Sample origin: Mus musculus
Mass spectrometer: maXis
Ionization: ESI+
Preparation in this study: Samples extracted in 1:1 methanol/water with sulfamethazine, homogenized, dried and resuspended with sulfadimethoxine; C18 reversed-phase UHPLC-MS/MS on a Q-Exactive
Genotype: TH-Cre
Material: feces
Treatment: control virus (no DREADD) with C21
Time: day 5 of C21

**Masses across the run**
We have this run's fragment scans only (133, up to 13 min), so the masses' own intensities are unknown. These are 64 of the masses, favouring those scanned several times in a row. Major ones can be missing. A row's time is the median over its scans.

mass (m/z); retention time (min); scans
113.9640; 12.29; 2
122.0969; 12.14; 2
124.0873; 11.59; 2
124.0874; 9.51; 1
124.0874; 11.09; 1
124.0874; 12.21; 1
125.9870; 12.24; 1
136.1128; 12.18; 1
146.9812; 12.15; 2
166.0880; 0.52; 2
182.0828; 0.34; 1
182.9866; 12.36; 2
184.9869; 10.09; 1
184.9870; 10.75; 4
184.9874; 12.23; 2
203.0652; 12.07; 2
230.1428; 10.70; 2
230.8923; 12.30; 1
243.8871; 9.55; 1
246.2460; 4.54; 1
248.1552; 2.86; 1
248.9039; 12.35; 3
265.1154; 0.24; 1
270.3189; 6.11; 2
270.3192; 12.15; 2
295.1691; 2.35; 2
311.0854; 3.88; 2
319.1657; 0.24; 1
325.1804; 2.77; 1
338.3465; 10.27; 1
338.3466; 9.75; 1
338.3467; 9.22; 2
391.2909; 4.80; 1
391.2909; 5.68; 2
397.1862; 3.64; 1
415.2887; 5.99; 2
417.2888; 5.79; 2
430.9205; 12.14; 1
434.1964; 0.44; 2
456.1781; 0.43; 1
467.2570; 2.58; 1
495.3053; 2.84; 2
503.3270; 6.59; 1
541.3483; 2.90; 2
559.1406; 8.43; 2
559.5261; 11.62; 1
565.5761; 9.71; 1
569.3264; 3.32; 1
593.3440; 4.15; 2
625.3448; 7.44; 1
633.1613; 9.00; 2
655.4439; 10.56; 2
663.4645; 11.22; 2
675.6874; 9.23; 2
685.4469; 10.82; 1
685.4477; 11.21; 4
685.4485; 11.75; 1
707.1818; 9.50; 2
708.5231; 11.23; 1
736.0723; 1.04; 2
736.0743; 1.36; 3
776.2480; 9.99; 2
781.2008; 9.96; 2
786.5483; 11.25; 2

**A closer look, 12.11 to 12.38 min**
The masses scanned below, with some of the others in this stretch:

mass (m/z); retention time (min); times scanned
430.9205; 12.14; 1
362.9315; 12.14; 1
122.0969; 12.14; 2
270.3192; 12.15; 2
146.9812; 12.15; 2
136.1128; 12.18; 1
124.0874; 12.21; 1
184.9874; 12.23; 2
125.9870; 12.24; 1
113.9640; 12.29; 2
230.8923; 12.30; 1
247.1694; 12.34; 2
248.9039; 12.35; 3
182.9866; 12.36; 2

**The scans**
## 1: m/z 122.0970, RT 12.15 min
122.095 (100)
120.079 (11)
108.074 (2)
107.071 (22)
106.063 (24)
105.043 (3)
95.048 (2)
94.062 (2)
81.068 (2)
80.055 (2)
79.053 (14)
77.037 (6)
Likely formula C8H11N ([M+H]+, ion C8H12N+). Confidence 0.89.
Ranked candidates for C8H11N [M+H]+: 2,4,6-Trimethylpyridine, Cc1cc(C)nc(C)c1: 21%; 3,5-Xylidine, Cc1cc(C)cc(N)c1: 4%; 2,3-Xylidine, Cc1cccc(N)c1C: 3%; 2,4-Dimethylaniline, Cc1ccc(N)c(C)c1: 3%; something else: 69%

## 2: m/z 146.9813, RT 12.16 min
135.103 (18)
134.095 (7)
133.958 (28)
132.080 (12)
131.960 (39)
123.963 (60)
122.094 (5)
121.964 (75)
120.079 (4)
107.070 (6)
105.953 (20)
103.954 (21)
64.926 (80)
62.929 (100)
Reads as inorganic or metal-containing ion. Confidence 0.80.

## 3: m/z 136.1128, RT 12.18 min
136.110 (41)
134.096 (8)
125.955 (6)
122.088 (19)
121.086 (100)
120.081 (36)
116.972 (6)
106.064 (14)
Tentative composition C9H14N+. A better scan would help confirm this. Some main peaks are unassigned, so the spectrum may be mixed.

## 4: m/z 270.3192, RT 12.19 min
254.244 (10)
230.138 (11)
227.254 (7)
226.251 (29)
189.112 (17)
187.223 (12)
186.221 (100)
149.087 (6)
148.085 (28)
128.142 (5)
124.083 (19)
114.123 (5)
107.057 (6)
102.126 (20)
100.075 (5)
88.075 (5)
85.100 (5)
Fragments: 226.251 C15H32N+, 186.221 C12H28N+, 128.142 C8H18N+, 102.126 C6H16N+, 85.100 C6H13+. Tentative composition C18H40N+. Confidence 0.63.

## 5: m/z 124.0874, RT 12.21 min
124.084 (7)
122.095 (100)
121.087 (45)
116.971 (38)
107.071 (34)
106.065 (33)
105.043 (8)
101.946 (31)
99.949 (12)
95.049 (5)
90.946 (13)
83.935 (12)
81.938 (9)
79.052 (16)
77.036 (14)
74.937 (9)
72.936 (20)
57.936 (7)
Tentative composition C6H10N3+. A better scan would help confirm this. Some main peaks are unassigned, so the spectrum may be mixed.

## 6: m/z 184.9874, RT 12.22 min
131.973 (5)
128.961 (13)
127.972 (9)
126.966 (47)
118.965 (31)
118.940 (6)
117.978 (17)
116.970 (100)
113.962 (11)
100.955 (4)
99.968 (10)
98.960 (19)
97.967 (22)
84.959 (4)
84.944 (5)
Reads as inorganic or metal-containing ion. Confidence 0.80.

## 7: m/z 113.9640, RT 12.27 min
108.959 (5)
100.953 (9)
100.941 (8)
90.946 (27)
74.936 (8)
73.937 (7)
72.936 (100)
Likely iron adduct ion: FeC2H4NO+. Confidence 0.97.

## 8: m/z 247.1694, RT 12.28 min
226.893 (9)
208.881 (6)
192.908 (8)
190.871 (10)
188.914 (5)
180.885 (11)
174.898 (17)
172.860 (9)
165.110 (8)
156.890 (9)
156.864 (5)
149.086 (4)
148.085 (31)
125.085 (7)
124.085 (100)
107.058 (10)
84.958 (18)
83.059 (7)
Tentative composition C16H23O2+. Some main peaks are unassigned, so the spectrum may be mixed.

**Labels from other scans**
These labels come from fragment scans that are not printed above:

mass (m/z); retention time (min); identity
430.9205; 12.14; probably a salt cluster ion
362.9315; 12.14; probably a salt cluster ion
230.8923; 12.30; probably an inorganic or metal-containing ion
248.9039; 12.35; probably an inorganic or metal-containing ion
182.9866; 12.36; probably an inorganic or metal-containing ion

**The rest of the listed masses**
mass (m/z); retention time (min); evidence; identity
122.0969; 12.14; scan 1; probably C8H11N [M+H]+
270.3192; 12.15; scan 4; tentatively C18H40N+
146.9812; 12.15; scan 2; probably an inorganic or metal-containing ion
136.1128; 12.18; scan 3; tentatively C9H14N+ (the spectrum may be mixed)
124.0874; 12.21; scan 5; tentatively C6H10N3+ (the spectrum may be mixed)
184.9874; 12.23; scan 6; probably an inorganic or metal-containing ion
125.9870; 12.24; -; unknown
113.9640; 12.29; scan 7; probably an iron adduct ion
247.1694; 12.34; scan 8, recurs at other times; tentatively C16H23O2+ (the spectrum may be mixed) (perhaps background, or a peak's tail)